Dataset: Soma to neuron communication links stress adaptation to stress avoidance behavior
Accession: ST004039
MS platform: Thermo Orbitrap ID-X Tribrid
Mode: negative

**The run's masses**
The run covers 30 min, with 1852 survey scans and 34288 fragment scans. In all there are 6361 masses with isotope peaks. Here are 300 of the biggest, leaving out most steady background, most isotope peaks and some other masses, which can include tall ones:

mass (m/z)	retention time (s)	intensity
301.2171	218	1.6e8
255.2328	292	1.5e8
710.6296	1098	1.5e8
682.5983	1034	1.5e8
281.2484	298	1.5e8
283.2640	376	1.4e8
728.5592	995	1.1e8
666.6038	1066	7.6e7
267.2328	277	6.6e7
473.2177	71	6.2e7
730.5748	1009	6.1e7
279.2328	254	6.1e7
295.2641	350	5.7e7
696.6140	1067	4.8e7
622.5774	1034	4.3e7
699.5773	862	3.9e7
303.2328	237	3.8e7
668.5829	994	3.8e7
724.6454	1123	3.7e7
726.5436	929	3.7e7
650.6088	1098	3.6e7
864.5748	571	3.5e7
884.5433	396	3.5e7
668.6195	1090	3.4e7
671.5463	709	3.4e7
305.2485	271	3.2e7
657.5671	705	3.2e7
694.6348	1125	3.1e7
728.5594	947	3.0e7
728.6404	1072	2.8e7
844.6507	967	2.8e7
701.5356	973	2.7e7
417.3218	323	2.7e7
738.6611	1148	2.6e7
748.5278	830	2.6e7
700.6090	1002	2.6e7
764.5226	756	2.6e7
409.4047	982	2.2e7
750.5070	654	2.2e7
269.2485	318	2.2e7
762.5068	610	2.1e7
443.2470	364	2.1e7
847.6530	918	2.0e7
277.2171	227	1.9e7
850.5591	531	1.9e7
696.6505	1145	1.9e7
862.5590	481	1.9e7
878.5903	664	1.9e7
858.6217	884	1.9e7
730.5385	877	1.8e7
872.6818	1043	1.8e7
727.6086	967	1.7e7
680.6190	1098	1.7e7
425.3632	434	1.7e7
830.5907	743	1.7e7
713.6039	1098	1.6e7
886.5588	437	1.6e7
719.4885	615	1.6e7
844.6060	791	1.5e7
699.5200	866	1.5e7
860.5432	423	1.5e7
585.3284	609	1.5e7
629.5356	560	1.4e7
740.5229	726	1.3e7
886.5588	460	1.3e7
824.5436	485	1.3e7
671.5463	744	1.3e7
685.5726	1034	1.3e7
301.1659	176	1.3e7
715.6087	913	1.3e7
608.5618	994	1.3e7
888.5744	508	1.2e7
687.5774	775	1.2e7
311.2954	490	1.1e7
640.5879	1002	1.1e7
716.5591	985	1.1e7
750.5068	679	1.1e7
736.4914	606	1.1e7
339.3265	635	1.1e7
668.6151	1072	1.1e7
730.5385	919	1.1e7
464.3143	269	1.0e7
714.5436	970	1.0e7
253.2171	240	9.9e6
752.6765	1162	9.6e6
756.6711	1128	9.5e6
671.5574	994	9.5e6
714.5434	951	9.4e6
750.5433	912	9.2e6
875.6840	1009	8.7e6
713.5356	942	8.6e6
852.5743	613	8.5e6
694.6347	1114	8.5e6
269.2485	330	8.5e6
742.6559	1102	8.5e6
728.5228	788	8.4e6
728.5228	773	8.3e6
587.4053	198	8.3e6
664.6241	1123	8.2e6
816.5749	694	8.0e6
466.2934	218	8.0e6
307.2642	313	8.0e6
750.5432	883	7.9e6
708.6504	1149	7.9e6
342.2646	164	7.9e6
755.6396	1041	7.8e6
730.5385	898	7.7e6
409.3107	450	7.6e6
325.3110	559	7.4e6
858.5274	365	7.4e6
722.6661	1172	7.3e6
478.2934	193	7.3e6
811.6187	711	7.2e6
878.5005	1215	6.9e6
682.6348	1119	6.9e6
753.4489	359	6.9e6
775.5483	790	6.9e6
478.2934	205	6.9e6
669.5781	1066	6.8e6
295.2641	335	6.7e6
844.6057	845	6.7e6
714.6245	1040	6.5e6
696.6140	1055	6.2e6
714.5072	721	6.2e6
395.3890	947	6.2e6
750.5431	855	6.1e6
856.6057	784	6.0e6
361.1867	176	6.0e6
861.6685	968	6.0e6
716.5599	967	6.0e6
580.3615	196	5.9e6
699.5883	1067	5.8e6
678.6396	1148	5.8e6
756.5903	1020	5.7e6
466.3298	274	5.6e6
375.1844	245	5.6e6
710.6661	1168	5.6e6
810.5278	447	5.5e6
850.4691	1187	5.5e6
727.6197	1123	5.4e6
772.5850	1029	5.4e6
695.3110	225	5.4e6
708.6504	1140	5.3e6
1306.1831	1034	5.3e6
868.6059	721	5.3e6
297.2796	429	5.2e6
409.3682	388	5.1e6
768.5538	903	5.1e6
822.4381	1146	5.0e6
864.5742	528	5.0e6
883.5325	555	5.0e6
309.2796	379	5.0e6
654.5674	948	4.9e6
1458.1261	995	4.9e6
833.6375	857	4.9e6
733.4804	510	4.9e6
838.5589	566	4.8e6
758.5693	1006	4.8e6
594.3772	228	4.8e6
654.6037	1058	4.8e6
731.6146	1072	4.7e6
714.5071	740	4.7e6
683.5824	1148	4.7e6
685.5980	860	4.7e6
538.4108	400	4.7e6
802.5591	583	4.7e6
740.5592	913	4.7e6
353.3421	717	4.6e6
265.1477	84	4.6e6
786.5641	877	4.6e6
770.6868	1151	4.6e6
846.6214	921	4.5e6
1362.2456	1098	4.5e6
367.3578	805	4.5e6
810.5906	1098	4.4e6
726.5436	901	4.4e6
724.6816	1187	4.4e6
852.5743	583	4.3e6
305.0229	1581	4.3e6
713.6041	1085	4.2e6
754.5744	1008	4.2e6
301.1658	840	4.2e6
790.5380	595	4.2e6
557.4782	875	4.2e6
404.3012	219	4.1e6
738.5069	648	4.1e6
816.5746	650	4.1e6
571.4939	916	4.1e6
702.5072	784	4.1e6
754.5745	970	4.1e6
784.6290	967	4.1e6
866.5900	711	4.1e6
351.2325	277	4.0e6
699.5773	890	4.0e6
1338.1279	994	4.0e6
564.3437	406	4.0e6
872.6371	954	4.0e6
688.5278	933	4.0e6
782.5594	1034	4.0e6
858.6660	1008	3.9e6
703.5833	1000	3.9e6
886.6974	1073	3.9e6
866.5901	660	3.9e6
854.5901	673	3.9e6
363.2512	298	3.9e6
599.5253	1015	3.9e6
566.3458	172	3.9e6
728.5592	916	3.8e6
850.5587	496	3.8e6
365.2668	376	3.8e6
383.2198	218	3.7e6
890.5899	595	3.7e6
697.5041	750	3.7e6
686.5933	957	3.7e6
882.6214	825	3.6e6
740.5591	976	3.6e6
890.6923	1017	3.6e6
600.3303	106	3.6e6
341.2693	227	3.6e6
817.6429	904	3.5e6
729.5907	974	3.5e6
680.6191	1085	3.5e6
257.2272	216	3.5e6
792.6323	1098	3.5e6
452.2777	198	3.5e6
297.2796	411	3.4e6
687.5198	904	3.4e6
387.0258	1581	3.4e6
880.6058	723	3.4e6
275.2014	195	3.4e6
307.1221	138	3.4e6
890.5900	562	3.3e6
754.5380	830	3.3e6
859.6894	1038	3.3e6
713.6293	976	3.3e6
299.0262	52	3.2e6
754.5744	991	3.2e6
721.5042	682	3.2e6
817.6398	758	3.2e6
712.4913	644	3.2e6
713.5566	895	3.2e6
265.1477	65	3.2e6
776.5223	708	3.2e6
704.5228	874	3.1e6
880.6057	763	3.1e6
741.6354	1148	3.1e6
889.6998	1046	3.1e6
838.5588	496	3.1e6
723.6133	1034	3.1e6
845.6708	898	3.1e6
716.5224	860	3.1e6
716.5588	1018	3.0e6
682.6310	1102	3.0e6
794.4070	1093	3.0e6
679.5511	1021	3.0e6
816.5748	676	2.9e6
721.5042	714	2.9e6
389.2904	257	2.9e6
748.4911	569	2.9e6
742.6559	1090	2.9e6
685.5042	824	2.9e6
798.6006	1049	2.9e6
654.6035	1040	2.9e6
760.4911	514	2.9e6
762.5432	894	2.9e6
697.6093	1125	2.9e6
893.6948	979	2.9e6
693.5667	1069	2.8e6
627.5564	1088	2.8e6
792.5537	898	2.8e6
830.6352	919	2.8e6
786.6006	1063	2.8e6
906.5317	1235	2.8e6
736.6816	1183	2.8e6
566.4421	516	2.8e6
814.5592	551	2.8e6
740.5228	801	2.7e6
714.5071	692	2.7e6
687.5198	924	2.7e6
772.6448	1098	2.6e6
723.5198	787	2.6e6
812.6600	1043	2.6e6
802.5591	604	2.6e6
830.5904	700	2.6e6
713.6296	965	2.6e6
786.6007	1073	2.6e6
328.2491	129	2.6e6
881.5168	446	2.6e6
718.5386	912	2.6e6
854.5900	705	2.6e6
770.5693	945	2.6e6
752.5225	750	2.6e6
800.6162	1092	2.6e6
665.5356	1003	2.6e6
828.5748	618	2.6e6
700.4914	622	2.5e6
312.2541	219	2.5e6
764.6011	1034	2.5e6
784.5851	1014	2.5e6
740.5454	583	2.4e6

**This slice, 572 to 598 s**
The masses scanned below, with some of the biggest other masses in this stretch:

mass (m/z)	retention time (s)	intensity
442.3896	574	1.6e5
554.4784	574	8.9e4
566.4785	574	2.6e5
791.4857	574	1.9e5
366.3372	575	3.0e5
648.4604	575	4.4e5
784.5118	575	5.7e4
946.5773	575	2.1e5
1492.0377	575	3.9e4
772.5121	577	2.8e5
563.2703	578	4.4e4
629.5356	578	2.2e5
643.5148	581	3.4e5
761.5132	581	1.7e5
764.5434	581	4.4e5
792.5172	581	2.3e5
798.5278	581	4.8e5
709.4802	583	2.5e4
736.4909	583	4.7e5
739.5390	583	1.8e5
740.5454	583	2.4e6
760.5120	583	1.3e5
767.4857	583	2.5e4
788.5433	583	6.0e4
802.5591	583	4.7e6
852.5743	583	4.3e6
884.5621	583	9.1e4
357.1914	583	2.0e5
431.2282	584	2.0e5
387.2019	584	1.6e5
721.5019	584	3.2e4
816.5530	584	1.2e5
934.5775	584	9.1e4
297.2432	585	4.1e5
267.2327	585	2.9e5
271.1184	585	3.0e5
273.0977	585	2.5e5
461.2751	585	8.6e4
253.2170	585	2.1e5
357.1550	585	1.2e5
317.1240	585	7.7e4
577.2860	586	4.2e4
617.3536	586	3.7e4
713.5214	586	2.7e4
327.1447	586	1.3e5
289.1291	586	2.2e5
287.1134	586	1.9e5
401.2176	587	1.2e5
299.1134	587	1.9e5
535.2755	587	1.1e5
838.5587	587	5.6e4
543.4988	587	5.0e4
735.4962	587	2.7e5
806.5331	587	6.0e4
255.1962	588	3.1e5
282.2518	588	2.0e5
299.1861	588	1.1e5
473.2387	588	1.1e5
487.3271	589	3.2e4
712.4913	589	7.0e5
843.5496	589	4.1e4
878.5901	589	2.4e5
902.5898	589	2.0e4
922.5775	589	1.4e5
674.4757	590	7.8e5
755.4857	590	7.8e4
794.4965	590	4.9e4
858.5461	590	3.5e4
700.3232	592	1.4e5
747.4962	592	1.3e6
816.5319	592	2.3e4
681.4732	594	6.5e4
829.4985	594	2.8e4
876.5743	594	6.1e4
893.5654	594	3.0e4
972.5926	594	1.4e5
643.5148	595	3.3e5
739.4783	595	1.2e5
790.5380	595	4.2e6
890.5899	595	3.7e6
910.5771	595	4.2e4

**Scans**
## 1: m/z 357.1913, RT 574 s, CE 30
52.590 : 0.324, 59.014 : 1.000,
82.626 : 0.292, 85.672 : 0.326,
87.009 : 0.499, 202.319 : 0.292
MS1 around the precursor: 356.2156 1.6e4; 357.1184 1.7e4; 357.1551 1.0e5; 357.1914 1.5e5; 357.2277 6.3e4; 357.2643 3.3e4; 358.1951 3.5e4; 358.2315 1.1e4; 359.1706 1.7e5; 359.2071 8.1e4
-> Ion formula C18H29O7-; adduct and structure open. Confidence 0.97. The spectrum may be mixed.
Peak assignments:
  87.009 C3H3O3-
  59.014 C2H3O2-

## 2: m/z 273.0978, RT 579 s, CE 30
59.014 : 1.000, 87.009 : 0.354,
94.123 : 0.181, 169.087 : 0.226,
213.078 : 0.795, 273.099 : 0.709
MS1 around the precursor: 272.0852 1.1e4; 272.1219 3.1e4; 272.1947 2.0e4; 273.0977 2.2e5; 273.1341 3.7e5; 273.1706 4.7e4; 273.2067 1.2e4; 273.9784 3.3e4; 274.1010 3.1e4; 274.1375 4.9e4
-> Ion formula C12H17O7-; adduct and structure open. Confidence 0.99.
Peak assignments:
  273.099 C12H17O7- precursor
  169.087 C9H13O3- (C3H4O4 lost)
  87.009 C3H3O3- (C9H14O4 lost)
  59.014 C2H3O2-

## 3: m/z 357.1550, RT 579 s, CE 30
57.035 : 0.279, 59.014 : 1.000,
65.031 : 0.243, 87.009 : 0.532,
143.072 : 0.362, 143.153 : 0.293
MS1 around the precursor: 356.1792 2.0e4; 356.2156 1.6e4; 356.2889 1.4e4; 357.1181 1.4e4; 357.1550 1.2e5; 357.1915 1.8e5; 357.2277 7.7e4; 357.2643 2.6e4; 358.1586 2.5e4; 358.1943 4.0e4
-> Ion formula C17H25O8-; adduct and structure open. Confidence 0.96.
Peak assignments:
  143.072 C7H11O3-
  87.009 C3H3O3-
  59.014 C2H3O2-
  57.035 C3H5O-

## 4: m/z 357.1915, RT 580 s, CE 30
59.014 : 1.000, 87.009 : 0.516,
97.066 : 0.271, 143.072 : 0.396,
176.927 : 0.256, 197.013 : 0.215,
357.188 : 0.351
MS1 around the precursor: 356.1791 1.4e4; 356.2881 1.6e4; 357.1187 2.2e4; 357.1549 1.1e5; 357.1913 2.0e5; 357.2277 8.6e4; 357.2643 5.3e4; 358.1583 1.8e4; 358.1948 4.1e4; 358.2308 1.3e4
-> Ion formula C18H29O7-; adduct and structure open. Confidence 0.99.
Peak assignments:
  357.188 C18H29O7- precursor
  143.072 C7H11O3-
  97.066 C6H9O-
  87.009 C3H3O3-
  59.014 C2H3O2-

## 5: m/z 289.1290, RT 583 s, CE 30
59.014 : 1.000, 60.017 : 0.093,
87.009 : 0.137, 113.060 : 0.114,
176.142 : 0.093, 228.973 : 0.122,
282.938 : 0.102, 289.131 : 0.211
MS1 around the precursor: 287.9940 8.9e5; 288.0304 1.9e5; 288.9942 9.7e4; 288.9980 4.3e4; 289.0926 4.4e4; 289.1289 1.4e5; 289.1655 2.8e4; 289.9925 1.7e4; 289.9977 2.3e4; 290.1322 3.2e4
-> Best ion formula, uncertain: C13H21O7-. Confidence 0.80. The spectrum may be mixed.
Peak assignments:
  289.131 C13H21O7- precursor
  113.060 C6H9O2- (C7H12O5 lost)
  87.009 C3H3O3-
  59.014 C2H3O2-

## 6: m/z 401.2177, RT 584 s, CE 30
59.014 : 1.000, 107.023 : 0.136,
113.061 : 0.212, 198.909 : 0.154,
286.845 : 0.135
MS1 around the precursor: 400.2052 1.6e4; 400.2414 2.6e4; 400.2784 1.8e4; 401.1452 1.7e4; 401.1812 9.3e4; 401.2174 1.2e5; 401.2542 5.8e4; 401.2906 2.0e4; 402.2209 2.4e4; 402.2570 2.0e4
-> Best ion formula, uncertain: C20H33O8-. Confidence 0.89. The spectrum may be mixed.
Peak assignments:
  113.061 C6H9O2-
  59.014 C2H3O2-

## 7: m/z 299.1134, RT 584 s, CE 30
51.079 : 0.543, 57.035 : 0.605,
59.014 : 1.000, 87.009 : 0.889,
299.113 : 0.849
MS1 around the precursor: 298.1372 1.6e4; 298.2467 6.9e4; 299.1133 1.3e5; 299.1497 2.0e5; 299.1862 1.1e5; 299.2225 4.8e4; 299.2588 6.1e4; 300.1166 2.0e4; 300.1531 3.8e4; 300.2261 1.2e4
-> Best ion formula, uncertain: C14H19O7-. Confidence 0.85. The spectrum may be mixed.
Peak assignments:
  299.113 C14H19O7- precursor
  87.009 C3H3O3-
  59.014 C2H3O2-
  57.035 C3H5O-

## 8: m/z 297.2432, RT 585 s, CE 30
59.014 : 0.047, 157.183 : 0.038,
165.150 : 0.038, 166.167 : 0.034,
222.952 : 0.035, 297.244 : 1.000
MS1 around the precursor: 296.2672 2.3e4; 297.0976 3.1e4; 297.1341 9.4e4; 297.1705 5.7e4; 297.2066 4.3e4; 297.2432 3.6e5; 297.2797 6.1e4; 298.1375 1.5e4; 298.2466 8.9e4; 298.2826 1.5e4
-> Best ion formula, uncertain: C18H33O3-.

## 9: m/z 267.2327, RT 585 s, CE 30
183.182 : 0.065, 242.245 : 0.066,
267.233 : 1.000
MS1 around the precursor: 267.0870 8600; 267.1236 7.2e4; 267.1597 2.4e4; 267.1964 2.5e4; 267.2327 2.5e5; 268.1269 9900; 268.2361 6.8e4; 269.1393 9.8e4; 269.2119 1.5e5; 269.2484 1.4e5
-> Ion formula C17H31O2-; adduct and structure open. A better scan would help confirm this.

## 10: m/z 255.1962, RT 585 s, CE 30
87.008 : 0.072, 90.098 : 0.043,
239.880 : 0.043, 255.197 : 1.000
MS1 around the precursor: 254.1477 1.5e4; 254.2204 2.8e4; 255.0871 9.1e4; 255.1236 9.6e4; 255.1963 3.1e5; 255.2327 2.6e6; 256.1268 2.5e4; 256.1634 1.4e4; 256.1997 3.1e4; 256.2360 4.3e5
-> Ion formula C15H27O3-; adduct and structure open. The spectrum may be mixed.

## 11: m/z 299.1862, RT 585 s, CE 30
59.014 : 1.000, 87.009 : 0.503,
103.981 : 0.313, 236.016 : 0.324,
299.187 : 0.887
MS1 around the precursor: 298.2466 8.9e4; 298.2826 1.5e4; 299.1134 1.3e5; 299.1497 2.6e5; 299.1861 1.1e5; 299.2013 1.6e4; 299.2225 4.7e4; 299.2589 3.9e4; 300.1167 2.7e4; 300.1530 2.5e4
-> Best ion formula, uncertain: C16H27O5-. Confidence 0.72. The spectrum may be mixed.
Peak assignments:
  299.187 C16H27O5- precursor
  87.009 C3H3O3-
  59.014 C2H3O2-

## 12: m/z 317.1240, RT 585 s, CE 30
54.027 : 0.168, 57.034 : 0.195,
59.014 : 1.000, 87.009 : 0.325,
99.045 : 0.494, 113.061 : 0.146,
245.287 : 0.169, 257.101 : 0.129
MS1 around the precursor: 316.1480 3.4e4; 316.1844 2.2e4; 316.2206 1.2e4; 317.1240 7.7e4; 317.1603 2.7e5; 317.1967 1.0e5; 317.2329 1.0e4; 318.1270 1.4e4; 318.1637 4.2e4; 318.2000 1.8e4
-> Best ion formula, uncertain: C14H21O8-. Confidence 0.57. The spectrum may be mixed.
Peak assignments:
  113.061 C6H9O2-
  99.045 C5H7O2-
  87.009 C3H3O3-
  59.014 C2H3O2-
  57.034 C3H5O-

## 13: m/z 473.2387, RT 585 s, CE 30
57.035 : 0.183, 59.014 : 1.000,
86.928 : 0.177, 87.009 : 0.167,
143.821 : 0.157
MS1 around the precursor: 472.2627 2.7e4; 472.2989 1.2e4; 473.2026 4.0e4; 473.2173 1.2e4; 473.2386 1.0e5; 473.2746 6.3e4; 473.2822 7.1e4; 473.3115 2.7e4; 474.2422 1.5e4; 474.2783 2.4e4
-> Best ion formula, uncertain: C23H37O10-. A better scan would help confirm this. Confidence 0.73. The spectrum may be mixed.
Peak assignments:
  87.009 C3H3O3-
  59.014 C2H3O2-
  57.035 C3H5O-

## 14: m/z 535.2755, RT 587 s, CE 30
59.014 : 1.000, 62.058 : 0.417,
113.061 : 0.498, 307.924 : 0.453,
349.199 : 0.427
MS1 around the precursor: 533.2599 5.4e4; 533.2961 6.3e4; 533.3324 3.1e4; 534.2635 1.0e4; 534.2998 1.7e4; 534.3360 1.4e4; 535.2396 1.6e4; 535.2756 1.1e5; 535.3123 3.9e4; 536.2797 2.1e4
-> Best ion formula, uncertain: C25H43O12-. This ion alone may not settle the call. Confidence 0.77.
Peak assignments:
  113.061 C6H9O2-
  59.014 C2H3O2-

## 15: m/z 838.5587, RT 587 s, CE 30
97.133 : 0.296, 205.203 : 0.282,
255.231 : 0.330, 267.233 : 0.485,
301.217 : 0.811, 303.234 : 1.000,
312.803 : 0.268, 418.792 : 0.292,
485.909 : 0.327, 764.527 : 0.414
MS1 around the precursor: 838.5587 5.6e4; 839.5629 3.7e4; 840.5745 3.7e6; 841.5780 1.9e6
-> Ion formula C46H81NO10P-; adduct and structure open. A better scan would help confirm this.

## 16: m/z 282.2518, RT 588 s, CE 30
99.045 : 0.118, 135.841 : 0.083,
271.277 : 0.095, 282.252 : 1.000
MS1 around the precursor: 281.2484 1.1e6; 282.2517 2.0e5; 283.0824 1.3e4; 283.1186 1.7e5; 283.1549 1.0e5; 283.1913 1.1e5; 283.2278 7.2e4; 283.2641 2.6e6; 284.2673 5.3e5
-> Best ion formula, uncertain: C18H33O2-. What was isolated is the M+1 isotope of that ion.

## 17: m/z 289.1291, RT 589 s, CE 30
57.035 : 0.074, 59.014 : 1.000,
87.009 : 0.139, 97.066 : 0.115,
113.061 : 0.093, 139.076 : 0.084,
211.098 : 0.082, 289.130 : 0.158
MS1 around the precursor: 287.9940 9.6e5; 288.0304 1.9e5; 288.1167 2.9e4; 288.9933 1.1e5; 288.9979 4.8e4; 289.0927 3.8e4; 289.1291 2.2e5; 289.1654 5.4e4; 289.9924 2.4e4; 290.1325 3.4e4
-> Best ion formula, uncertain: C13H21O7-. Confidence 0.77. The spectrum may be mixed.
Peak assignments:
  289.130 C13H21O7- precursor
  211.098 C11H15O4- (C2H6O3 lost)
  139.076 C8H11O2- (C5H10O5 lost)
  113.061 C6H9O2- (C7H12O5 lost)
  97.066 C6H9O- (C7H12O6 lost)
  87.009 C3H3O3-
  59.014 C2H3O2-
  57.035 C3H5O-

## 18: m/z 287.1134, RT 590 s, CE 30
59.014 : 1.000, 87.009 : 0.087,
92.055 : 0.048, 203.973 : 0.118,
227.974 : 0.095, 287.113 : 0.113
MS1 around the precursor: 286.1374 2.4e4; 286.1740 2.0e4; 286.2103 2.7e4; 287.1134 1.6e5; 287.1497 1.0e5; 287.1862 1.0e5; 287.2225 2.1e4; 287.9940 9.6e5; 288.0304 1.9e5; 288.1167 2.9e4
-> Best ion formula, uncertain: C13H19O7-. Confidence 0.56. The spectrum may be mixed.
Peak assignments:
  287.113 C13H19O7- precursor
  87.009 C3H3O3-
  59.014 C2H3O2-

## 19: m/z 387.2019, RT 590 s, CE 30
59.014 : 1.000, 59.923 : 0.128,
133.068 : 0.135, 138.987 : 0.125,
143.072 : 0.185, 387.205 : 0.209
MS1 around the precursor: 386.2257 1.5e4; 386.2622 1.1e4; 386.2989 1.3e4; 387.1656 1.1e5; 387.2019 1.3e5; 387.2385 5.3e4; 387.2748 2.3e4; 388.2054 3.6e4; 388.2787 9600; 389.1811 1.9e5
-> Best ion formula, uncertain: C19H31O8-. Confidence 0.64. The spectrum may be mixed.
Peak assignments:
  387.205 C19H31O8- precursor
  59.014 C2H3O2-

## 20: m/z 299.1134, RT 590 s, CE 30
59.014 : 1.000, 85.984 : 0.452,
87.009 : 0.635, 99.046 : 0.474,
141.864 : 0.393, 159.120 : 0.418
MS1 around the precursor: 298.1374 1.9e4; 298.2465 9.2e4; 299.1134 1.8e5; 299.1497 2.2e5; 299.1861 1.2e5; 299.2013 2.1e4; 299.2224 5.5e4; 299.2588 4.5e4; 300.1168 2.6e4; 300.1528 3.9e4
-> Best ion formula, uncertain: C14H19O7-. Confidence 0.79. The spectrum may be mixed.
Peak assignments:
  99.046 C5H7O2-
  87.009 C3H3O3-
  59.014 C2H3O2-

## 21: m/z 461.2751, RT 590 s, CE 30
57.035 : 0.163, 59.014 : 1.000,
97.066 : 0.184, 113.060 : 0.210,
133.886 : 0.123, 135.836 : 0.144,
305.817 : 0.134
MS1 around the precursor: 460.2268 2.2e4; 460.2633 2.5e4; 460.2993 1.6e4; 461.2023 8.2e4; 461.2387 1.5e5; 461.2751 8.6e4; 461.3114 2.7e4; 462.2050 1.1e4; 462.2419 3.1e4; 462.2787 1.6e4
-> Tentative formulas, best first: C23H41O9- 0.71. Under C23H41O9-: peaks explained: 113.060 C6H9O2-, 97.066 C6H9O-, 59.014 C2H3O2-, 57.035 C3H5O-. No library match. The spectrum may be mixed.

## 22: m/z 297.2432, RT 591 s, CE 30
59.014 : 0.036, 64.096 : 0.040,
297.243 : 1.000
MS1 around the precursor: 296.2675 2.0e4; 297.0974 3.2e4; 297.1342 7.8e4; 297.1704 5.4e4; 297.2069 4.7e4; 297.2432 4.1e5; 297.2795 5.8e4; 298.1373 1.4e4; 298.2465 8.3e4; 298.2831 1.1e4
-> Ion formula C18H33O3-; adduct and structure open. A better scan would help confirm this.

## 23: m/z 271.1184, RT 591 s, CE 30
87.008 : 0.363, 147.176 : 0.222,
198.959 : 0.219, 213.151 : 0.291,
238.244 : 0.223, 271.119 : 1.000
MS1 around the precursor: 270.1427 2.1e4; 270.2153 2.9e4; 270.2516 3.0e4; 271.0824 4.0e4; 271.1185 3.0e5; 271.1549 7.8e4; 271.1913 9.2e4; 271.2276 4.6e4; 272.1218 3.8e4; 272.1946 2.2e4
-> Ion formula C13H19O6-; adduct and structure open. A better scan would help confirm this.

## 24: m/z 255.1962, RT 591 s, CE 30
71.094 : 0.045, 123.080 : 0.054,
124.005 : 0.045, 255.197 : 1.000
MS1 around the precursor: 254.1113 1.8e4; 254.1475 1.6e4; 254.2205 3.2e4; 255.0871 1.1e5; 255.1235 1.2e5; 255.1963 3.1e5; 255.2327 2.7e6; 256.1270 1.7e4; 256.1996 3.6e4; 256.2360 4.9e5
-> Best ion formula, uncertain: C15H27O3-. A better scan would help confirm this. The spectrum may be mixed.

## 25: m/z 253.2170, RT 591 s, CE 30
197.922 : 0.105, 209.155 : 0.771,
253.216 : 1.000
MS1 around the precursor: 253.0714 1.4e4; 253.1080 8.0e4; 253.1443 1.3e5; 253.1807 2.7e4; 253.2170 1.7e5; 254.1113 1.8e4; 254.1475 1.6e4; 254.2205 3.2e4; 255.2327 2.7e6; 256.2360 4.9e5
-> Likely formula C16H30O2 ([M-H]-, ion C16H29O2-). A better scan would help confirm this. Confidence 0.72. The spectrum may be mixed.
Peak assignments:
  253.216 C16H29O2- precursor
  209.155 C13H21O2- (C3H8 lost)

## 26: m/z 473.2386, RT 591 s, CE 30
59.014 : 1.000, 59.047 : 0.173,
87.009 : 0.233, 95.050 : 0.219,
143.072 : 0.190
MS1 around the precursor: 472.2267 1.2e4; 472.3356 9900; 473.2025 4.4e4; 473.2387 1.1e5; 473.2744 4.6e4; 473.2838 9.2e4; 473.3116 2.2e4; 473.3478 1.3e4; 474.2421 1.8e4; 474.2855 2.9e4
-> Best ion formula, uncertain: C23H37O10-. A better scan would help confirm this. Confidence 0.73. The spectrum may be mixed.
Peak assignments:
  143.072 C7H11O3-
  95.050 C6H7O-
  87.009 C3H3O3-
  59.014 C2H3O2-

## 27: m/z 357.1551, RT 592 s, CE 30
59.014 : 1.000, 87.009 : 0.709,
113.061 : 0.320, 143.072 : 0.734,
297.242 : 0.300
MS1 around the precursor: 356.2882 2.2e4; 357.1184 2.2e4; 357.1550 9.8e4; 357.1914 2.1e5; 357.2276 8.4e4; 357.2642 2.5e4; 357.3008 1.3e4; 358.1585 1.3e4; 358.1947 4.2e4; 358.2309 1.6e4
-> Ion formula C17H25O8-; adduct and structure open. Confidence 0.91.
Peak assignments:
  143.072 C7H11O3-
  113.061 C6H9O2-
  87.009 C3H3O3-
  59.014 C2H3O2-

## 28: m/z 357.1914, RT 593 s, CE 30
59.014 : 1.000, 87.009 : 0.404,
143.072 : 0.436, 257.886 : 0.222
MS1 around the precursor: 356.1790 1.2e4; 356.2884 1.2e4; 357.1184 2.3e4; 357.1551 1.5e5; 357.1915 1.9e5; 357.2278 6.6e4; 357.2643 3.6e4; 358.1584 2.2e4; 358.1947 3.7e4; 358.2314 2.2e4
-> Ion formula C18H29O7-; adduct and structure open. Confidence 0.99.
Peak assignments:
  143.072 C7H11O3-
  87.009 C3H3O3-
  59.014 C2H3O2-

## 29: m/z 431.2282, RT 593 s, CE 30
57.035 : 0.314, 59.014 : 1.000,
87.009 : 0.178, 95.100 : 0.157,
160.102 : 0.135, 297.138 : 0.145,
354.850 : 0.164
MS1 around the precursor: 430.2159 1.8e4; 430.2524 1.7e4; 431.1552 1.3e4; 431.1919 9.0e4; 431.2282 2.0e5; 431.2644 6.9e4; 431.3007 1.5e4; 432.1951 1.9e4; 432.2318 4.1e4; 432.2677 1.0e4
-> Ion formula C21H35O9-; adduct and structure open. Confidence 1.00.
Peak assignments:
  87.009 C3H3O3-
  59.014 C2H3O2-
  57.035 C3H5O-

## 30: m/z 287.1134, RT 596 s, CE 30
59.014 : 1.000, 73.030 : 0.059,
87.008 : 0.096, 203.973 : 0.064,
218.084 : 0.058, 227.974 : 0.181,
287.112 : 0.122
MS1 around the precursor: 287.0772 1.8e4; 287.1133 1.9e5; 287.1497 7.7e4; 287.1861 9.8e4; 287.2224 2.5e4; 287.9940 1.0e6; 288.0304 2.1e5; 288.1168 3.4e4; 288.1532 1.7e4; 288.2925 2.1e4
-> Best ion formula, uncertain: C13H19O7-. Confidence 0.56. The spectrum may be mixed.
Peak assignments:
  287.112 C13H19O7- precursor
  87.008 C3H3O3-
  73.030 C3H5O2-
  59.014 C2H3O2-

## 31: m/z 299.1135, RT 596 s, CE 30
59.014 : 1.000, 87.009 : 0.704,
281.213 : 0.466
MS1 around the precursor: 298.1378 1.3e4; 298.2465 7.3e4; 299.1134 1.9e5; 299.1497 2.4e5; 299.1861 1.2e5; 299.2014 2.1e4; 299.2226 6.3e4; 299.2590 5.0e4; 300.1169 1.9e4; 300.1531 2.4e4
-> Best ion formula, uncertain: C14H19O7-. Confidence 0.64. The spectrum may be mixed.
Peak assignments:
  87.009 C3H3O3-
  59.014 C2H3O2-

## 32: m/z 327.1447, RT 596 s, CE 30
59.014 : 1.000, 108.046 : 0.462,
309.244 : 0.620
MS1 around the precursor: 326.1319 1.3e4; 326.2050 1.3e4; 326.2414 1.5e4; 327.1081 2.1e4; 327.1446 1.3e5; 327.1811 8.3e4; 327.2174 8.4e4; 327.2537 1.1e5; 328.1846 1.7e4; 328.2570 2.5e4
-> Ion formula C16H23O7-; adduct and structure open. A better scan would help confirm this. The spectrum may be mixed.

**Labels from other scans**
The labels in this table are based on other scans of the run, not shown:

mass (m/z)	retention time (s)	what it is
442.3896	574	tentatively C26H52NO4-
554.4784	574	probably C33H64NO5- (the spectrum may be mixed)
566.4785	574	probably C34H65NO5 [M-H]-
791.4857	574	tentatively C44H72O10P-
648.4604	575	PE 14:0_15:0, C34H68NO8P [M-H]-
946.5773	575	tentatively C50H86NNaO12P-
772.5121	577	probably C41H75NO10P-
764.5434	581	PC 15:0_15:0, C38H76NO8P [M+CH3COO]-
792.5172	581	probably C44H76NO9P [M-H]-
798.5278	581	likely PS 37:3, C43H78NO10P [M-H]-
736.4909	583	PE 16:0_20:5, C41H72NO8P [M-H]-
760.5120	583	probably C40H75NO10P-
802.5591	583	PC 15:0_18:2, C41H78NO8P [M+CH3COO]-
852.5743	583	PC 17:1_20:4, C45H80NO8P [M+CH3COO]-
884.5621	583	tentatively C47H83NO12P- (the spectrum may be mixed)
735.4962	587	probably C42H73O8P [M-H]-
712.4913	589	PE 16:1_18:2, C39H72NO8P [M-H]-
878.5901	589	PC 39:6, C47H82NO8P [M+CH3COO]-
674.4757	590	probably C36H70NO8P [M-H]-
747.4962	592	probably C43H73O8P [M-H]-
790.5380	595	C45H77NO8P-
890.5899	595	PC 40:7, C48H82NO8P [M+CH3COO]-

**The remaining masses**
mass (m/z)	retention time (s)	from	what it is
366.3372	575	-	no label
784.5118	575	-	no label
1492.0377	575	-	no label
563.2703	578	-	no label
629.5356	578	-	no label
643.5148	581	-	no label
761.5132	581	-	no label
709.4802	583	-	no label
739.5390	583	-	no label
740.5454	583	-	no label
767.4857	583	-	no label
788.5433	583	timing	probably [M+HCOO]- of the molecule that gives 802.5591 (PC 15:0_18:2)
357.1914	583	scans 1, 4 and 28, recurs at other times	C18H29O7- (the spectrum may be mixed) (perhaps background, or a peak's tail)
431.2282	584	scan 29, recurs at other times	C21H35O9- (perhaps background, or a peak's tail)
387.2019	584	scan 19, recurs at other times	tentatively C19H31O8- (the spectrum may be mixed) (perhaps background, or a peak's tail)
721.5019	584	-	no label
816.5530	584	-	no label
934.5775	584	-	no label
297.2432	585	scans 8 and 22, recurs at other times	tentatively C18H33O3- (perhaps background, or a peak's tail)
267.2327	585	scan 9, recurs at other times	probably C17H31O2- (perhaps background, or a peak's tail)
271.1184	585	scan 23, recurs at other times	probably C13H19O6- (perhaps background, or a peak's tail)
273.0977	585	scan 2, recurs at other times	C12H17O7- (perhaps background, or a peak's tail)
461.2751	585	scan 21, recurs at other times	no label (perhaps background, or a peak's tail)
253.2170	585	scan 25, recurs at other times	probably C16H30O2 [M-H]- (the spectrum may be mixed) (perhaps background, or a peak's tail)
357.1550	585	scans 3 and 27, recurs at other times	C17H25O8- (perhaps background, or a peak's tail)
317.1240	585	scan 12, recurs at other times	tentatively C14H21O8- (the spectrum may be mixed) (perhaps background, or a peak's tail)
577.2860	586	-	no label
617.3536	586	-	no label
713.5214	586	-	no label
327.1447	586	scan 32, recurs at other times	probably C16H23O7- (the spectrum may be mixed) (perhaps background, or a peak's tail)
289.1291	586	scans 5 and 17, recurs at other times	tentatively C13H21O7- (the spectrum may be mixed) (perhaps background, or a peak's tail)
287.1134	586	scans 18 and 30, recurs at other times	tentatively C13H19O7- (the spectrum may be mixed) (perhaps background, or a peak's tail)
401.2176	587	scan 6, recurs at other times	tentatively C20H33O8- (the spectrum may be mixed) (perhaps background, or a peak's tail)
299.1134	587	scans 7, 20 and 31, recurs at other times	tentatively C14H19O7- (the spectrum may be mixed) (perhaps background, or a peak's tail)
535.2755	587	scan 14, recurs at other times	tentatively C25H43O12- (perhaps background, or a peak's tail)
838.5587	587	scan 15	probably C46H81NO10P-
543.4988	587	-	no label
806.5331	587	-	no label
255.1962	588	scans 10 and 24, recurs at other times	probably C15H27O3- (the spectrum may be mixed) (perhaps background, or a peak's tail)
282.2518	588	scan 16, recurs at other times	perhaps an isotope peak of C18H33O2- (perhaps background, or a peak's tail)
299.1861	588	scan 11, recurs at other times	tentatively C16H27O5- (the spectrum may be mixed) (perhaps background, or a peak's tail)
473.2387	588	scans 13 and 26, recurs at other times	tentatively C23H37O10- (the spectrum may be mixed) (perhaps background, or a peak's tail)
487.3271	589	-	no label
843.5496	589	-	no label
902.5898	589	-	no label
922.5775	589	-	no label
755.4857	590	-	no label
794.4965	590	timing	probably [M-H+CH3COONa]- of the molecule that gives 712.4913 (PE 16:1_18:2)
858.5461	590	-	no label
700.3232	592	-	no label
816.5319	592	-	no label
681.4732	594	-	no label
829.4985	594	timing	probably [M-H+CH3COONa]- of the molecule that gives 747.4962 (C43H73O8P)
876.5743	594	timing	probably [M+HCOO]- of the molecule that gives 890.5899 (PC 40:7)
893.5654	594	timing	probably [M+NO3]- of the molecule that gives 890.5899 (PC 40:7)
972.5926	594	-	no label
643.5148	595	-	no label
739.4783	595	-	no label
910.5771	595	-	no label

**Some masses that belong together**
- At 583 s, 2 masses probably come from one molecule, PC 15:0_18:2 (C41H78NO8P): 802.5591 [M+CH3COO]- and 788.5433 [M+HCOO]-.
- At 589 s, 2 masses probably come from one molecule, PE 16:1_18:2 (C39H72NO8P): 712.4913 [M-H]- and 794.4965 [M-H+CH3COONa]-.
- At 592 s, 2 masses probably come from one molecule, C43H73O8P: 747.4962 [M-H]- and 829.4985 [M-H+CH3COONa]-.
- At 595 s, 3 masses probably come from one molecule, PC 40:7 (C48H82NO8P): 890.5899 [M+CH3COO]-, 876.5743 [M+HCOO]- and 893.5654 [M+NO3]-.